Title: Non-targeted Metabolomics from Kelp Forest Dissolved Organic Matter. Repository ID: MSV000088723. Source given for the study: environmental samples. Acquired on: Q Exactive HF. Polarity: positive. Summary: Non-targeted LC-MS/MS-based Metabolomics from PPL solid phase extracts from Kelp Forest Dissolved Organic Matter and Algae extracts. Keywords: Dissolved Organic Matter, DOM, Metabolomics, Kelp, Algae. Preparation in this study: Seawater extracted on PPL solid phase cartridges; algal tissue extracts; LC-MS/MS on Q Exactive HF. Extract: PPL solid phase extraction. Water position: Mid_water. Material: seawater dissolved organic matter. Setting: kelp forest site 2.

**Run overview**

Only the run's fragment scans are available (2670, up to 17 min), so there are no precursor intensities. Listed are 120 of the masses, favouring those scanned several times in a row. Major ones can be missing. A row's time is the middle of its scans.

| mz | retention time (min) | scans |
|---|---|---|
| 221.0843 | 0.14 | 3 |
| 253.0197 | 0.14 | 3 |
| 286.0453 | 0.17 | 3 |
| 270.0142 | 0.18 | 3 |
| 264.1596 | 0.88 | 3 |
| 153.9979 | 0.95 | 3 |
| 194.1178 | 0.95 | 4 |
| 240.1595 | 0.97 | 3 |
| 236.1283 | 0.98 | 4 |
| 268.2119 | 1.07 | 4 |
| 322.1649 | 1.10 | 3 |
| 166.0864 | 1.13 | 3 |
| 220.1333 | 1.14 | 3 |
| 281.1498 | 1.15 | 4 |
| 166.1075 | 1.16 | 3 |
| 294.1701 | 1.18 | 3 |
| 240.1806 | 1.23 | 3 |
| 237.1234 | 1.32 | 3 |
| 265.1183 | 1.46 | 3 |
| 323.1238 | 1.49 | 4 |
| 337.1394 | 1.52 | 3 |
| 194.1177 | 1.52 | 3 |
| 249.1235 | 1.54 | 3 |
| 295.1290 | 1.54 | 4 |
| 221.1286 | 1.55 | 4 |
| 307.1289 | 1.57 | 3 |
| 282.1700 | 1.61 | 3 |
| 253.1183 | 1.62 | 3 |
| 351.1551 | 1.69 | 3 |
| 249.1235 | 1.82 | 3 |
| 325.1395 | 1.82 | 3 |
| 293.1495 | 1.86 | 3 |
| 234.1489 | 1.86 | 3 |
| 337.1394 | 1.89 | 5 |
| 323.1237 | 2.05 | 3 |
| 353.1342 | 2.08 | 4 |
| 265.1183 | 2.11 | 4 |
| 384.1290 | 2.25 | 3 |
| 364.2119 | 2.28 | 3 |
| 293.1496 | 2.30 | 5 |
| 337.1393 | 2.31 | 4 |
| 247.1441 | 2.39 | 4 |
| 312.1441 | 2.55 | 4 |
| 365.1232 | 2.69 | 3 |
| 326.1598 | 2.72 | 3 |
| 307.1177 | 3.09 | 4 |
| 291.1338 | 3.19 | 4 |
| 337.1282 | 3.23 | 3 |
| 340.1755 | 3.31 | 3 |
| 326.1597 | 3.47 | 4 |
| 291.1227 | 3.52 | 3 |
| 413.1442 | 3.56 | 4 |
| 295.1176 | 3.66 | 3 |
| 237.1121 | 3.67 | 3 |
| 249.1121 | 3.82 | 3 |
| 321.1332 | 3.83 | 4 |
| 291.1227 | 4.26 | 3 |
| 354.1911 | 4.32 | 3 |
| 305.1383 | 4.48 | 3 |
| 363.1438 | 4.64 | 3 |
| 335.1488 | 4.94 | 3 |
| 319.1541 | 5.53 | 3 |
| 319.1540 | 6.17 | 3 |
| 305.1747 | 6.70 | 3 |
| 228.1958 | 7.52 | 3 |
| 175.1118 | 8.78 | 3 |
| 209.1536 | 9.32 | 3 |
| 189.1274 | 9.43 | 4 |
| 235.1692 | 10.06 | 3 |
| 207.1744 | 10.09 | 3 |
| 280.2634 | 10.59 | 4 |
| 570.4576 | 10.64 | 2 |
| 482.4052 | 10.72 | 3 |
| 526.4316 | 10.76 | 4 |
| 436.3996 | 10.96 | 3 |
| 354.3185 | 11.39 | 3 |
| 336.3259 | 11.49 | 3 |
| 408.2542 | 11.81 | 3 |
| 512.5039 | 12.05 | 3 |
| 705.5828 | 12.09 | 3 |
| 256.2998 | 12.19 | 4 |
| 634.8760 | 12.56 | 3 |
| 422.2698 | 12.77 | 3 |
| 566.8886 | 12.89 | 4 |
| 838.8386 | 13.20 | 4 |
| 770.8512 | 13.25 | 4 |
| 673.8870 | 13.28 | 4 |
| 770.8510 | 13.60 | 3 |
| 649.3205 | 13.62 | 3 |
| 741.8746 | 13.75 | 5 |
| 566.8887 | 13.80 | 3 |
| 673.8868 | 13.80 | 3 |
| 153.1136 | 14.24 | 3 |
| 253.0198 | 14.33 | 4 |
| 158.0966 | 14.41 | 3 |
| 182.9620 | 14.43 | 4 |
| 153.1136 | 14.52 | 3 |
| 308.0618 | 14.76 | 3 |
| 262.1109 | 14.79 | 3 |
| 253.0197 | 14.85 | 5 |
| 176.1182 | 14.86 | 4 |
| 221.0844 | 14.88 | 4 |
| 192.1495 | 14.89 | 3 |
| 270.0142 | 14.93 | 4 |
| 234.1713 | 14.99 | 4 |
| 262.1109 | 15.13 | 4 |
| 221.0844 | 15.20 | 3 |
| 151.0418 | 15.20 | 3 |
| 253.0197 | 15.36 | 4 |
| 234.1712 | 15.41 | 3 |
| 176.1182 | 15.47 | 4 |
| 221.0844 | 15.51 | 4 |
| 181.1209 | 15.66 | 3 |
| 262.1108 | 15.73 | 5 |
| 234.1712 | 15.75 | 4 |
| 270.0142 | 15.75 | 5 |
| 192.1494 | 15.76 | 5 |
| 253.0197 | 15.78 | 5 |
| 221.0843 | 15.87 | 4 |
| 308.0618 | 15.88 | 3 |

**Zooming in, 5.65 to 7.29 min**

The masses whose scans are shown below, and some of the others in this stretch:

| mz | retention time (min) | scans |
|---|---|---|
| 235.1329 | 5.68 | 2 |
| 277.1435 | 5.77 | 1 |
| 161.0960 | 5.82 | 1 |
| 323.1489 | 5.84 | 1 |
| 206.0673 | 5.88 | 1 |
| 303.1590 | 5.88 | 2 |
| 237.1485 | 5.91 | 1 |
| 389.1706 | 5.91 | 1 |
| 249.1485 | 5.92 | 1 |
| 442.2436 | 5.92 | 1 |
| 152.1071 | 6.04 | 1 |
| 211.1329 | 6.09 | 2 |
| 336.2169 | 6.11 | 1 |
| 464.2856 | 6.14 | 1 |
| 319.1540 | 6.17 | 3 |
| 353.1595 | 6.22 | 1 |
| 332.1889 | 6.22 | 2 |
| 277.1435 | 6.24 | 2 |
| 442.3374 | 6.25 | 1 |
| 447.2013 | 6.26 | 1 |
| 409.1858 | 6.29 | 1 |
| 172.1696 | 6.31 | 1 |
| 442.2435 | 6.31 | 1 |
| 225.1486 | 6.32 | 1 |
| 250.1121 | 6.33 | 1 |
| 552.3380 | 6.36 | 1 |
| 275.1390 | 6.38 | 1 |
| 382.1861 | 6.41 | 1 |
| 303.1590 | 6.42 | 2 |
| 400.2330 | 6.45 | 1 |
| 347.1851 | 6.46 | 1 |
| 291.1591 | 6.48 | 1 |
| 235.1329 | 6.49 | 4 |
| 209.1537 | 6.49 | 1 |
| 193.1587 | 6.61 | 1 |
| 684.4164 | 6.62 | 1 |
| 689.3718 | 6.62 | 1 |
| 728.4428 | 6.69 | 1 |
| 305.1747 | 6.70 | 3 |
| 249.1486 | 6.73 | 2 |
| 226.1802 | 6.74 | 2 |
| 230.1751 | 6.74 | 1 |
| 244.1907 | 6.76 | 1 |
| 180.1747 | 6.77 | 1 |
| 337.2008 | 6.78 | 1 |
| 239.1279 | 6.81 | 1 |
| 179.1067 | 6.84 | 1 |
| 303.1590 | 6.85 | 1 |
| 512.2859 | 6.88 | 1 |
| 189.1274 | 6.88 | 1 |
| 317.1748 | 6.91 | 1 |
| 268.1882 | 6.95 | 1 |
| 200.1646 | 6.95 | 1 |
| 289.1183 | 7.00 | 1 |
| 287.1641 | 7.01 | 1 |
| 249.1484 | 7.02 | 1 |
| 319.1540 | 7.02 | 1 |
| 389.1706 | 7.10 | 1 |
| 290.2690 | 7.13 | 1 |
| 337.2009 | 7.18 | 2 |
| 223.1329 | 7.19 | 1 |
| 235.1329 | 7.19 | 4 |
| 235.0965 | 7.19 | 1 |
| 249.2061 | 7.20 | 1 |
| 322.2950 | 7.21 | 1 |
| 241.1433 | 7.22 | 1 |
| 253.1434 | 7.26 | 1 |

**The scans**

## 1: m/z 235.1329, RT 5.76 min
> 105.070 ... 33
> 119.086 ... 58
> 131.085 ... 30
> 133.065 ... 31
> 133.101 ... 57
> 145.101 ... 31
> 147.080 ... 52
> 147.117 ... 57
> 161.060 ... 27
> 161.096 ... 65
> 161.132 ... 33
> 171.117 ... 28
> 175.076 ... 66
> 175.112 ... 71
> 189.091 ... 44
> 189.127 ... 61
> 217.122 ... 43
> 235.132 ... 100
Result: Losses from the precursor: H2O to 217.122, CH2O2 to 189.127, C2H6O to 189.091, C2H4O2 to 175.112. Small ions: 171.117 C13H15+, 147.117 C11H15+, 133.101 C10H13+, 119.086 C9H11+, 105.070 C8H9+.

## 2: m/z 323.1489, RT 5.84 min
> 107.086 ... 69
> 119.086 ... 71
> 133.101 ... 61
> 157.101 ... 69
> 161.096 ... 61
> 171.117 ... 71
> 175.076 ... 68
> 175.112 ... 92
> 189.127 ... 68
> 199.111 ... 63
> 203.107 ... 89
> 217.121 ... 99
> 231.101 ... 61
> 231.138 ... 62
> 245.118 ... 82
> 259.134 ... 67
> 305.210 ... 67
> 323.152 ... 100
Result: Ion C17H23O6+, likely [M+H]+ of C17H22O6; structure open. Confidence 0.91.
Peak formulas, by exact mass:
107.086: C8H11+
119.086: C9H11+
133.101: C10H13+ (loss of C7H10O6)
157.101: C12H13+ (loss of C5H10O6)
161.096: C11H13O+ (loss of C6H10O5)
171.117: C13H15+ (loss of C4H8O6)
175.076: C11H11O2+ (loss of C6H12O4)
175.112: C12H15O+ (loss of C5H8O5)
189.127: C13H17O+ (loss of C4H6O5)
203.107: C13H15O2+ (loss of C4H8O4)
231.101: C14H15O3+ (loss of C3H8O3)
231.138: C15H19O2+ (loss of C2H4O4)
245.118: C15H17O3+ (loss of C2H6O3)
259.134: C16H19O3+ (loss of CH2O2 + H2O)
323.152: precursor

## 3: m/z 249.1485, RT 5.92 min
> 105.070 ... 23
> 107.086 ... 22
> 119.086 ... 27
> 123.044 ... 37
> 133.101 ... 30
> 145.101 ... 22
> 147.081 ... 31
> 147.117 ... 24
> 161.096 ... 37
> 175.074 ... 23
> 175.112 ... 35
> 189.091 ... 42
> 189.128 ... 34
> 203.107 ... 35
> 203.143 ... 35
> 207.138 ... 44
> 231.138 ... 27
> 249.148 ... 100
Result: Ion C15H21O3+, likely [M+H]+ of C15H20O3; structure open. Confidence 0.84.
Peak formulas, by exact mass:
105.070: C8H9+ (loss of C7H12O3)
107.086: C8H11+ (loss of C7H10O3)
119.086: C9H11+ (loss of C6H10O3)
123.044: C7H7O2+ (loss of C8H14O)
133.101: C10H13+ (loss of C5H8O3)
145.101: C11H13+ (loss of C4H8O3)
147.081: C10H11O+ (loss of C5H10O2)
147.117: C11H15+ (loss of C4H6O3)
161.096: C11H13O+ (loss of C4H8O2)
175.112: C12H15O+ (loss of C3H6O2)
189.091: C12H13O2+ (loss of C3H8O)
189.128: C13H17O+ (loss of C2H4O2)
203.107: C13H15O2+ (loss of C2H6O)
203.143: C14H19O+ (loss of CH2O2)
207.138: C13H19O2+ (loss of C2H2O)
231.138: C15H19O2+ (loss of H2O)
249.148: precursor

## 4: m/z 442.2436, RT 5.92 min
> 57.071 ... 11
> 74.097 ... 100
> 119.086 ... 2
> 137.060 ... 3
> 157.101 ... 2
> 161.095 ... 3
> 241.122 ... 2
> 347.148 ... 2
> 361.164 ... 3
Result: Tentative composition C22H36NO8+. Confidence 0.77.
Peak formulas, by exact mass:
57.071: C4H9+

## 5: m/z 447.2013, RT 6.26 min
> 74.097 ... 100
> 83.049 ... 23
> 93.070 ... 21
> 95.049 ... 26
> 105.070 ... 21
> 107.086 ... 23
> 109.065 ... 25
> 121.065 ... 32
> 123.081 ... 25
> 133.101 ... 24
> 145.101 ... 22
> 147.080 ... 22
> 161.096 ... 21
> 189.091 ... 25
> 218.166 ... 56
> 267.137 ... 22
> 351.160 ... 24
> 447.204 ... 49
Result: Tentative composition C24H31O8+. Confidence 0.83.
Chance of each structure for C24H30O8 [M+H]+:
Methyl pseudolarate B, COC(=O)C(C)=CC=CC1(C)OC(=O)C23CC=C(C(=O)OC)CCC2(OC(C)=O)C1CC3 0.14
none of these 0.86
Peak formulas, by exact mass:
83.049: C5H7O+
93.070: C7H9+
95.049: C6H7O+
105.070: C8H9+
107.086: C8H11+
109.065: C7H9O+
121.065: C8H9O+
123.081: C8H11O+
133.101: C10H13+
145.101: C11H13+
147.080: C10H11O+
161.096: C11H13O+
189.091: C12H13O2+
351.160: C22H23O4+
447.204: precursor

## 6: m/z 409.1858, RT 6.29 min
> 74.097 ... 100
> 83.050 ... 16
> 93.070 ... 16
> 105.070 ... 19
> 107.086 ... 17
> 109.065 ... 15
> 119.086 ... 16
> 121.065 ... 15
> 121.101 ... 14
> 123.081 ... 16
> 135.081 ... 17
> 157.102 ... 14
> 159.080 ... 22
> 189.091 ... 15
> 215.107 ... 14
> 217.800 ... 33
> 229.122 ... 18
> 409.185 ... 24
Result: Ion C21H29O8+, likely [M+H]+ of C21H28O8; structure open. A better scan would help confirm this. Confidence 0.72.
Chance of each structure for C21H28O8 [M+H]+:
C=C(C)C(=O)OC1C(O)C2OC3C=C(C)C(O)CC3(COC(C)=O)C1(C)C21CO1 0.28
none of these 0.72
Peak formulas, by exact mass:
83.050: C5H7O+
93.070: C7H9+
105.070: C8H9+
107.086: C8H11+
109.065: C7H9O+
119.086: C9H11+
121.065: C8H9O+
121.101: C9H13+
123.081: C8H11O+
135.081: C9H11O+
157.102: C12H13+
159.080: C11H11O+
189.091: C12H13O2+
215.107: C14H15O2+ (loss of C7H14O6)
409.185: precursor

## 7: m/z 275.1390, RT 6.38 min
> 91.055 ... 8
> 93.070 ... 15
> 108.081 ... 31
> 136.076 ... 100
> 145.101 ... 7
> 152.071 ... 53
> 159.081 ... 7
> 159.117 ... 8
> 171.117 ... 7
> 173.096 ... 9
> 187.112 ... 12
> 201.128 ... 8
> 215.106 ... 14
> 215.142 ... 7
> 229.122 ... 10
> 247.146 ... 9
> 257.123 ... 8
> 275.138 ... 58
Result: Ion C15H19N2O3+, likely [M+H]+ of C15H18N2O3; structure open. Confidence 0.86.
Peak formulas, by exact mass:
91.055: C7H7+ (loss of C8H12N2O3)
93.070: C7H9+ (loss of C8H10N2O3)
108.081: C7H10N+ (loss of C8H9NO3)
136.076: C8H10NO+ (loss of C7H9NO2)
145.101: C11H13+ (loss of C4H6N2O3)
152.071: C8H10NO2+ (loss of C7H9NO)
159.081: C11H11O+ (loss of C4H8N2O2)
159.117: C12H15+ (loss of C3H4N2O3)
171.117: C13H15+ (loss of C2H4N2O3)
173.096: C12H13O+ (loss of C3H6N2O2)
187.112: C13H15O+ (loss of C2H4N2O2)
201.128: C14H17O+ (loss of CH2N2O2)
247.146: C14H19N2O2+ (loss of CO)
275.138: precursor

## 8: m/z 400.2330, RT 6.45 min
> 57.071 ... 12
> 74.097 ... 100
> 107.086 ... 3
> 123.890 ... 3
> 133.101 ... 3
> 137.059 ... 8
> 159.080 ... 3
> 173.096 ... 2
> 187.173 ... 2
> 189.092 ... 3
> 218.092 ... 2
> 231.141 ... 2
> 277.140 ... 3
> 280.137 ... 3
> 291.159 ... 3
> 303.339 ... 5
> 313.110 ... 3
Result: Tentative composition C20H34NO7+. Confidence 0.80.
Peak formulas, by exact mass:
57.071: C4H9+
137.059: C8H9O2+

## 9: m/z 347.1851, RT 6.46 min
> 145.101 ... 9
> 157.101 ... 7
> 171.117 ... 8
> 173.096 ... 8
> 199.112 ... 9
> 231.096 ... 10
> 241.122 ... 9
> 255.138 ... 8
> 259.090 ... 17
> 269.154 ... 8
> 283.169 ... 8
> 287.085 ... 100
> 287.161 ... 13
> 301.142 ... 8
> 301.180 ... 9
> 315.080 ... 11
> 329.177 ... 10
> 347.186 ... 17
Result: The ion is C20H27O5+. Much of the strong signal is not assigned to this ion.

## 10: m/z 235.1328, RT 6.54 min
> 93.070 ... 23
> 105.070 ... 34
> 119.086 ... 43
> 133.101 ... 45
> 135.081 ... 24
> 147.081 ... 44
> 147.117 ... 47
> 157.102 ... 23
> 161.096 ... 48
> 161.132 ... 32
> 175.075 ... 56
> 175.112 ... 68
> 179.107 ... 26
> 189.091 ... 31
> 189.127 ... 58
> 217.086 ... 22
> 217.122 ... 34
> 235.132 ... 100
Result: Losses from the precursor: H2O to 217.122, CH2O2 to 189.127, C2H4O2 to 175.112, C2H2O3 to 161.132. Small ions: 161.132 C12H17+, 157.102 C12H13+, 147.081 C10H11O+, 135.081 C9H11O+, 133.101 C10H13+, 119.086 C9H11+, 105.070 C8H9+, 93.070 C7H9+.

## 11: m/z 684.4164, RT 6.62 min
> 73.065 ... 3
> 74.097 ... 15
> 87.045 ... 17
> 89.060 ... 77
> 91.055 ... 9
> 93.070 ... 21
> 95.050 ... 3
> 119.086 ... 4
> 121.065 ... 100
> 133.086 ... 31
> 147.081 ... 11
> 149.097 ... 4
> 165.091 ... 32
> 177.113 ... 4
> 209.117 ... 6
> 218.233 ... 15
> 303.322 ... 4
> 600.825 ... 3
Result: Tentatively OCCOCCOCCOCCOCCOCCOCCOCCOCCOCCOCCOCCOCCOc1ccccc1 (C32H58O14, [M+NH4]+). Confidence 0.59.
Chance of each structure for C32H58O14 [M+NH4]+:
OCCOCCOCCOCCOCCOCCOCCOCCOCCOCCOCCOCCOCCOc1ccccc1 0.59
none of these 0.41
Peak formulas, by exact mass:
87.045: C4H7O2+
89.060: C4H9O2+
91.055: C7H7+
93.070: C7H9+
119.086: C9H11+
121.065: C8H9O+
133.086: C6H13O3+
147.081: C10H11O+
165.091: C10H13O2+
177.113: C8H17O4+

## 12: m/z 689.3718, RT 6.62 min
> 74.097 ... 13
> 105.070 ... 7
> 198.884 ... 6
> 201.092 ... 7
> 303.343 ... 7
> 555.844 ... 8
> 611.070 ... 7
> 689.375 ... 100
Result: Elutes with scan 11, and together they fit one molecule, C32H58O14, as [M+NH4]+ there and [M+Na]+ here. So this ion is probably C32H58NaO14+.

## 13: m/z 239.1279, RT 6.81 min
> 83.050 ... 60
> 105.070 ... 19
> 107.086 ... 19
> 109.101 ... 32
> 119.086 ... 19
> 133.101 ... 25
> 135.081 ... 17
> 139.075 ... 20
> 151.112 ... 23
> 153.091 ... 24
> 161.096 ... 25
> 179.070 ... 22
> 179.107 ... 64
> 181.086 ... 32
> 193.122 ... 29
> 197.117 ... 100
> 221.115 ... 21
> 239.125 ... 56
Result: Losses from the precursor: CH2O2 to 193.122, C2H4O2 to 179.107, C5H8O4 to 107.086. Small ions: 161.096 C11H13O+, 151.112 C10H15O+, 135.081 C9H11O+, 133.101 C10H13+, 119.086 C9H11+, 109.101 C8H13+, 107.086 C8H11+, 105.070 C8H9+, 83.050 C5H7O+.

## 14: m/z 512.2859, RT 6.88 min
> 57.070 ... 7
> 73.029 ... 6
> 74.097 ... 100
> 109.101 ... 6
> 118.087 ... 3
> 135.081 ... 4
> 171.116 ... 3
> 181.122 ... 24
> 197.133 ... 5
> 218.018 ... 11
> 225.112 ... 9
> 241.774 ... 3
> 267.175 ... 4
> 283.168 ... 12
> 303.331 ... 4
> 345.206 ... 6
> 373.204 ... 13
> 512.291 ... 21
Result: Small ions: 109.101 C8H13+, 74.097 C4H12N+, 73.029 C3H5O2+, 57.070 C4H9+.

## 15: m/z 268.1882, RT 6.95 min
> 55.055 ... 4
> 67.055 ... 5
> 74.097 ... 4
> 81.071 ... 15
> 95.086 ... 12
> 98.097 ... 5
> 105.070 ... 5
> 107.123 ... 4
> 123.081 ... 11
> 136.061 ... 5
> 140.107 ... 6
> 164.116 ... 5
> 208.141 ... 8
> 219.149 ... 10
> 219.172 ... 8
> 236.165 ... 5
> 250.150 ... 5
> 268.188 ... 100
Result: Small ions: 98.097 C6H12N+, 67.055 C5H7+.

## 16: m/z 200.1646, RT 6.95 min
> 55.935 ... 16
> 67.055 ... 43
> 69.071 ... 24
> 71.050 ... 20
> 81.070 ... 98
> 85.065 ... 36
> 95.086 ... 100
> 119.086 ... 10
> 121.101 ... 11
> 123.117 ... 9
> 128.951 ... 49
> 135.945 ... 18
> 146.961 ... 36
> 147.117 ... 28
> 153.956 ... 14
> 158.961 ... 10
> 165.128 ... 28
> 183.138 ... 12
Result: Tentative composition C11H22NO2+. Confidence 0.88.
Peak formulas, by exact mass:
67.055: C5H7+ (loss of C6H15NO2)
69.071: C5H9+ (loss of C6H13NO2)
71.050: C4H7O+ (loss of C7H15NO)
81.070: C6H9+ (loss of C5H13NO2)
85.065: C5H9O+ (loss of C6H13NO)
95.086: C7H11+ (loss of C4H11NO2)
119.086: C9H11+
121.101: C9H13+
123.117: C9H15+ (loss of C2H7NO2)
147.117: C11H15+ (loss of 2 H2O + NH3)
165.128: C11H17O+ (loss of H2O + NH3)
183.138: C11H19O2+ (loss of NH3)

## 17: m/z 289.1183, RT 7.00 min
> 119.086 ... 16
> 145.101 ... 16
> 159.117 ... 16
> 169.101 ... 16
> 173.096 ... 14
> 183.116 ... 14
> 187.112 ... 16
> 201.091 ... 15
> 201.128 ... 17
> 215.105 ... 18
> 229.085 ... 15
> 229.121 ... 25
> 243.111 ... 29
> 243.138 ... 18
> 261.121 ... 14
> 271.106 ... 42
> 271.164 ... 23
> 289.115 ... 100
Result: Small ions: 169.101 C13H13+, 159.117 C12H15+, 145.101 C11H13+, 119.086 C9H11+.

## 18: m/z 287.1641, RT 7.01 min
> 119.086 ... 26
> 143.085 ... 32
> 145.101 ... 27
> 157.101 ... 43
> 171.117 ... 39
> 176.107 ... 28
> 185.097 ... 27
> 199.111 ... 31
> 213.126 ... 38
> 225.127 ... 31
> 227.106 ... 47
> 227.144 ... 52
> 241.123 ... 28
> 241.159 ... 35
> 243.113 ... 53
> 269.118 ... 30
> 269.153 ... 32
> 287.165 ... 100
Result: The ion is C18H23O3+. Confidence 1.00.
Peak formulas, by exact mass:
119.086: C9H11+ (loss of C9H12O3)
143.085: C11H11+ (loss of C7H12O3)
145.101: C11H13+ (loss of C7H10O3)
157.101: C12H13+ (loss of C6H10O3)
171.117: C13H15+ (loss of C5H8O3)
185.097: C13H13O+ (loss of C5H10O2)
199.111: C14H15O+ (loss of C4H8O2)
227.144: C16H19O+ (loss of C2H4O2)
241.123: C16H17O2+ (loss of C2H6O)
241.159: C17H21O+ (loss of CH2O2)
269.153: C18H21O2+ (loss of H2O)
287.165: precursor

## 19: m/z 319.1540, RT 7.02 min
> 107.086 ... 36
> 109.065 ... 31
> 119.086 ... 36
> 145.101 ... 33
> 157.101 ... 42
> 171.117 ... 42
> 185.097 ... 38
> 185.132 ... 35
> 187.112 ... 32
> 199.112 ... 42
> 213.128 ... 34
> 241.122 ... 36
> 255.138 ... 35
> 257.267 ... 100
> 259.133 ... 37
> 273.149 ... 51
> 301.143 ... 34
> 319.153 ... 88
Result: Losses from the precursor: CH2O2 to 273.149, C2H4O2 to 259.133, CH2O2 + H2O to 255.138, C6H10O5 to 157.101. Small ions: 171.117 C13H15+, 157.101 C12H13+, 145.101 C11H13+, 119.086 C9H11+, 109.065 C7H9O+, 107.086 C8H11+.

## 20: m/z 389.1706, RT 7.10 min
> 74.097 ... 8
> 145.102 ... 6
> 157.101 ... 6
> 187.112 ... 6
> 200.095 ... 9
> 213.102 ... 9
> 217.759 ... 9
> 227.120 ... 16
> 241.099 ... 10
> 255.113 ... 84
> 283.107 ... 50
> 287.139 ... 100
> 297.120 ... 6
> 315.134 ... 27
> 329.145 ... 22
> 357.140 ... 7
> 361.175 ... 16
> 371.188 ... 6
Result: Ion C20H25N2O6+, likely [M+H]+ of C20H24N2O6; structure open. Confidence 0.88.
Peak formulas, by exact mass:
74.097: C4H12N+
145.102: C11H13+
157.101: C12H13+
187.112: C13H15O+
213.102: C13H13N2O+ (loss of C7H12O5)
255.113: C15H15N2O2+ (loss of C5H10O4)
287.139: C16H19N2O3+ (loss of C4H6O3)

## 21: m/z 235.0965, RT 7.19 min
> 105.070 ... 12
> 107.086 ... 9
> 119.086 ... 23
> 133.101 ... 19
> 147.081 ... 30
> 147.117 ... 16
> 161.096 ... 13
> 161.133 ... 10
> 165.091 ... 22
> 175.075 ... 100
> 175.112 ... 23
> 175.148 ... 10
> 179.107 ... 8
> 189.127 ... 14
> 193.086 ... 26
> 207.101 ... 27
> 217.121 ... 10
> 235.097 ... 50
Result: The ion is C13H15O4+. Confidence 1.00.
Peak formulas, by exact mass:
105.070: C8H9+ (loss of C5H6O4)
107.086: C8H11+ (loss of C5H4O4)
119.086: C9H11+ (loss of C4H4O4)
133.101: C10H13+ (loss of C3H2O4)
147.081: C10H11O+ (loss of C3H4O3)
147.117: C11H15+ (loss of C2O4)
161.096: C11H13O+ (loss of C2H2O3)
165.091: C10H13O2+ (loss of C3H2O2)
175.075: C11H11O2+ (loss of C2H4O2)
179.107: C11H15O2+ (loss of C2O2)
193.086: C11H13O3+ (loss of C2H2O)
235.097: precursor

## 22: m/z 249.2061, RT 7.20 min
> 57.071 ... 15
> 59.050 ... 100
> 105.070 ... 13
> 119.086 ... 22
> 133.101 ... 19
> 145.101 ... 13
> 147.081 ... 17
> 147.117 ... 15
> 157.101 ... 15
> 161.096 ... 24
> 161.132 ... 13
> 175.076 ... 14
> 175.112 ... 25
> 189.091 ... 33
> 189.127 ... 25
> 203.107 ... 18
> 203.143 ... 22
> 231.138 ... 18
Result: Ion C13H29O4+, likely [M+H]+ of C13H28O4; structure open.

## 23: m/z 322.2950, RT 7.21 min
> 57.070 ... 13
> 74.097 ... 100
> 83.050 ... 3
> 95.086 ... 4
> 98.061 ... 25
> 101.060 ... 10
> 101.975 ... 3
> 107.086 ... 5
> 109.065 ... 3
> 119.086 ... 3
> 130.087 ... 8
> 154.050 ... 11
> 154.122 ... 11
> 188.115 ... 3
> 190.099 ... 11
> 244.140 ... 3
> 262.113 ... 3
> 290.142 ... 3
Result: Small ions: 101.060 C5H9O2+, 98.061 C5H8NO+, 74.097 C4H12N+, 57.070 C4H9+.

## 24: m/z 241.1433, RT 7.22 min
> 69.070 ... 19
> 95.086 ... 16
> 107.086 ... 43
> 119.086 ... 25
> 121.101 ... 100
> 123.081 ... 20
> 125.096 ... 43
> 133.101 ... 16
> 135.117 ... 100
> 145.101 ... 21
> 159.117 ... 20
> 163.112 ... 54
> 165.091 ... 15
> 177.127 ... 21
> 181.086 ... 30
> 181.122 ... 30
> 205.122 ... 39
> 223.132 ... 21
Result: Ion C13H21O4+, likely [M+H]+ of C13H20O4; structure open. Confidence 0.95.
Peak formulas, by exact mass:
69.070: C5H9+ (loss of C8H12O4)
95.086: C7H11+ (loss of C6H10O4)
107.086: C8H11+ (loss of C5H10O4)
119.086: C9H11+ (loss of C4H10O4)
121.101: C9H13+ (loss of C4H8O4)
123.081: C8H11O+ (loss of C5H10O3)
125.096: C8H13O+ (loss of C5H8O3)
133.101: C10H13+ (loss of C3H8O4)
135.117: C10H15+ (loss of C3H6O4)
145.101: C11H13+
159.117: C12H15+
163.112: C11H15O+ (loss of C2H6O3)
165.091: C10H13O2+ (loss of C3H8O2)
177.127: C12H17O+ (loss of CH2O2 + H2O)
181.086: C10H13O3+ (loss of C3H8O)
181.122: C11H17O2+ (loss of C2H4O2)
205.122: C13H17O2+ (loss of 2 H2O)

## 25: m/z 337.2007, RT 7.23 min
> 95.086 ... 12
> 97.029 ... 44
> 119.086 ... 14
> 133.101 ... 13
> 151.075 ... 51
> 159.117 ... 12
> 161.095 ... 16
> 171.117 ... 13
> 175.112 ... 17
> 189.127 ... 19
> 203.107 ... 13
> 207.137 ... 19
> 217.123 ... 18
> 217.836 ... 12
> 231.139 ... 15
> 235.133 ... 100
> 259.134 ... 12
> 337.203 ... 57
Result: The ion is C19H29O5+. Confidence 0.99.
Peak formulas, by exact mass:
95.086: C7H11+
97.029: C5H5O2+
119.086: C9H11+
133.101: C10H13+
151.075: C9H11O2+ (loss of C10H18O3)
159.117: C12H15+ (loss of C7H14O5)
171.117: C13H15+ (loss of C6H14O5)
175.112: C12H15O+ (loss of C7H14O4)
189.127: C13H17O+ (loss of C6H12O4)
203.107: C13H15O2+ (loss of C6H14O3)
217.123: C14H17O2+ (loss of C5H12O3)
231.139: C15H19O2+ (loss of C4H10O3)
235.133: C14H19O3+ (loss of C5H10O2)
259.134: C16H19O3+
337.203: precursor

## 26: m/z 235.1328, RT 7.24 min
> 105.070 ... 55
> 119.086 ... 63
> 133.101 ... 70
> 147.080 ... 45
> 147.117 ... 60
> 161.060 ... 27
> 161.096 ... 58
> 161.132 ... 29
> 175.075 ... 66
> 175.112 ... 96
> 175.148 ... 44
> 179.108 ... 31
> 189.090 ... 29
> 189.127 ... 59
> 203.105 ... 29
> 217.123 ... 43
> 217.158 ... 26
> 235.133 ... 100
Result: The ion is C14H19O3+. Confidence 1.00.
Peak formulas, by exact mass:
105.070: C8H9+ (loss of C6H10O3)
119.086: C9H11+ (loss of C5H8O3)
133.101: C10H13+ (loss of C4H6O3)
147.080: C10H11O+ (loss of C4H8O2)
147.117: C11H15+ (loss of C3H4O3)
161.060: C10H9O2+ (loss of C4H10O)
161.096: C11H13O+ (loss of C3H6O2)
161.132: C12H17+ (loss of C2H2O3)
175.075: C11H11O2+ (loss of C3H8O)
175.112: C12H15O+ (loss of C2H4O2)
179.108: C11H15O2+ (loss of C3H4O)
189.127: C13H17O+ (loss of CH2O2)
217.123: C14H17O2+ (loss of H2O)
235.133: precursor

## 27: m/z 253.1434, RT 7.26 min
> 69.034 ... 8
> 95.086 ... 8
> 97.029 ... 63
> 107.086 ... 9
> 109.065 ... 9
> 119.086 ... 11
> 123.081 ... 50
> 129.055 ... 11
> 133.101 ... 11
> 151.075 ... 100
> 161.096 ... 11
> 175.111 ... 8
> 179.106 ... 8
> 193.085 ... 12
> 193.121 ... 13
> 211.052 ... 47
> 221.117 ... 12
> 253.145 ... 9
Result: Ion C14H21O4+, likely [M+H]+ of C14H20O4; structure open. Confidence 0.84.
Peak formulas, by exact mass:
69.034: C4H5O+ (loss of C10H16O3)
95.086: C7H11+ (loss of C7H10O4)
97.029: C5H5O2+ (loss of C9H16O2)
107.086: C8H11+ (loss of C6H10O4)
109.065: C7H9O+ (loss of C7H12O3)
119.086: C9H11+ (loss of C5H10O4)
123.081: C8H11O+ (loss of C6H10O3)
129.055: C6H9O3+ (loss of C8H12O)
133.101: C10H13+ (loss of C4H8O4)
151.075: C9H11O2+ (loss of C5H10O2)
161.096: C11H13O+ (loss of C3H8O3)
221.117: C13H17O3+ (loss of CH4O)
253.145: precursor

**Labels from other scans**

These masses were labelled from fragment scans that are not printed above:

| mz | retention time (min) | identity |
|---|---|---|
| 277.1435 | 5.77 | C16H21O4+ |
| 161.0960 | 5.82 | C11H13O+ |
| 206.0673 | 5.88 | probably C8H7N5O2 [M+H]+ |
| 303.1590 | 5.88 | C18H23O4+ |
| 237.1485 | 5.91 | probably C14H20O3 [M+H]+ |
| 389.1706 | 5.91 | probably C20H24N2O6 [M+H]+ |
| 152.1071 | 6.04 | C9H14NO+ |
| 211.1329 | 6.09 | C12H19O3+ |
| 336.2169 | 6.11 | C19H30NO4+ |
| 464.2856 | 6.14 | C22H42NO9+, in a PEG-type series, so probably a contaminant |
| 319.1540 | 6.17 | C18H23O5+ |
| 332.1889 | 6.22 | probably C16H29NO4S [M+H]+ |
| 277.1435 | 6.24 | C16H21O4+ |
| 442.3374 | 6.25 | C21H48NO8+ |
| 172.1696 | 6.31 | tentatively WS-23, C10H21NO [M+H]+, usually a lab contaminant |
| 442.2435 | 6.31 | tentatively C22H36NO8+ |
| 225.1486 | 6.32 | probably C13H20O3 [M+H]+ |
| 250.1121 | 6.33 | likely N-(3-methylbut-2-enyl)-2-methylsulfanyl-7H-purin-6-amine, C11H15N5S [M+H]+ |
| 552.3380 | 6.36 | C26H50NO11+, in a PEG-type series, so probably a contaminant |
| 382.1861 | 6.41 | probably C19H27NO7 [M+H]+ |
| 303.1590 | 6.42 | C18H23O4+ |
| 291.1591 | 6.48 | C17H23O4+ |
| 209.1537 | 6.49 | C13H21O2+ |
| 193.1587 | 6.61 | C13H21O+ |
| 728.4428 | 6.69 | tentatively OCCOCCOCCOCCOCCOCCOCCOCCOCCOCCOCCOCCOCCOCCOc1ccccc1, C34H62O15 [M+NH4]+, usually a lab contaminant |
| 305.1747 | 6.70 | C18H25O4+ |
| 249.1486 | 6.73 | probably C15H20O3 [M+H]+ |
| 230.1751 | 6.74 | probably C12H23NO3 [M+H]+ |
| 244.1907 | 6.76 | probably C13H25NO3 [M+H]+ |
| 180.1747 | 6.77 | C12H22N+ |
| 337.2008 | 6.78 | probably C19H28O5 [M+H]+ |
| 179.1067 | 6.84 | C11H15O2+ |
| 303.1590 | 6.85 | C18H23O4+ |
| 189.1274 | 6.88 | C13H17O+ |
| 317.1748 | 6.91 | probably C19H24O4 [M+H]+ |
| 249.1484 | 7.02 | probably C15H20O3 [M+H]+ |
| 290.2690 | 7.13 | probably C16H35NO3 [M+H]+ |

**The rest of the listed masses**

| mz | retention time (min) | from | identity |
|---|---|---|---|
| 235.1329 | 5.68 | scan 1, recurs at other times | unknown (perhaps background, or a peak's tail) |
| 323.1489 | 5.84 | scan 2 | probably C17H22O6 [M+H]+ |
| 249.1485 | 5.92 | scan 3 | probably C15H20O3 [M+H]+ |
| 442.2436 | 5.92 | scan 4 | tentatively C22H36NO8+ |
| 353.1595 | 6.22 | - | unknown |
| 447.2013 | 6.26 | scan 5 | tentatively C24H31O8+ |
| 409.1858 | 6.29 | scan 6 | probably C21H28O8 [M+H]+ |
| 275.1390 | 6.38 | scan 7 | probably C15H18N2O3 [M+H]+ |
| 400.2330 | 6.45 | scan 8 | tentatively C20H34NO7+ |
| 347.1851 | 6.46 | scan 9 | probably C20H27O5+ (the spectrum may be mixed) |
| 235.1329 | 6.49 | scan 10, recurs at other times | unknown (perhaps background, or a peak's tail) |
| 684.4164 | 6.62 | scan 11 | tentatively OCCOCCOCCOCCOCCOCCOCCOCCOCCOCCOCCOCCOCCOc1ccccc1, C32H58O14 [M+NH4]+, usually a lab contaminant |
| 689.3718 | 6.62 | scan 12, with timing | probably [M+Na]+ of the molecule that gives 684.4164 (C32H58O14), usually a lab contaminant |
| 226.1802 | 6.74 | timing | probably [M+H-H2O]+ of the molecule that gives 244.1907 (C13H25NO3) |
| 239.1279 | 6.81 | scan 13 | unknown |
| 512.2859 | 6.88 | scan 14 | unknown |
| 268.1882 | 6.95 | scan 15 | unknown |
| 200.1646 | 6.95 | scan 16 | tentatively C11H22NO2+ |
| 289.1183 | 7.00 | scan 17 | unknown |
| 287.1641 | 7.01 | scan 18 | C18H23O3+ |
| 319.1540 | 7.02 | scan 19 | unknown |
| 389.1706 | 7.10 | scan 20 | probably C20H24N2O6 [M+H]+ |
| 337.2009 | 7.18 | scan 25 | C19H29O5+ |
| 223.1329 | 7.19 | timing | probably [M+H-H2O]+ of the molecule that gives 241.1433 (C13H20O4) |
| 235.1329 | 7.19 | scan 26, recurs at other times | C14H19O3+ (perhaps background, or a peak's tail) |
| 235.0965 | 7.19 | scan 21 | C13H15O4+ |
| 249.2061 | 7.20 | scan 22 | probably C13H28O4 [M+H]+ |
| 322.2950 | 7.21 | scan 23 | unknown |
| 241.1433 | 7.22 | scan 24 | probably C13H20O4 [M+H]+ |
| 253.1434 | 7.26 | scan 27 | probably C14H20O4 [M+H]+ |

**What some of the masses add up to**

- At 6.62 min, 2 masses probably come from one molecule, tentatively OCCOCCOCCOCCOCCOCCOCCOCCOCCOCCOCCOCCOCCOc1ccccc1 (C32H58O14), usually a lab contaminant: 684.4164 [M+NH4]+ and 689.3718 [M+Na]+.
- At 6.76 min, 2 masses probably come from one molecule, C13H25NO3: 244.1907 [M+H]+ and 226.1802 [M+H-H2O]+.
- At 7.22 min, 2 masses probably come from one molecule, C13H20O4: 241.1433 [M+H]+ and 223.1329 [M+H-H2O]+.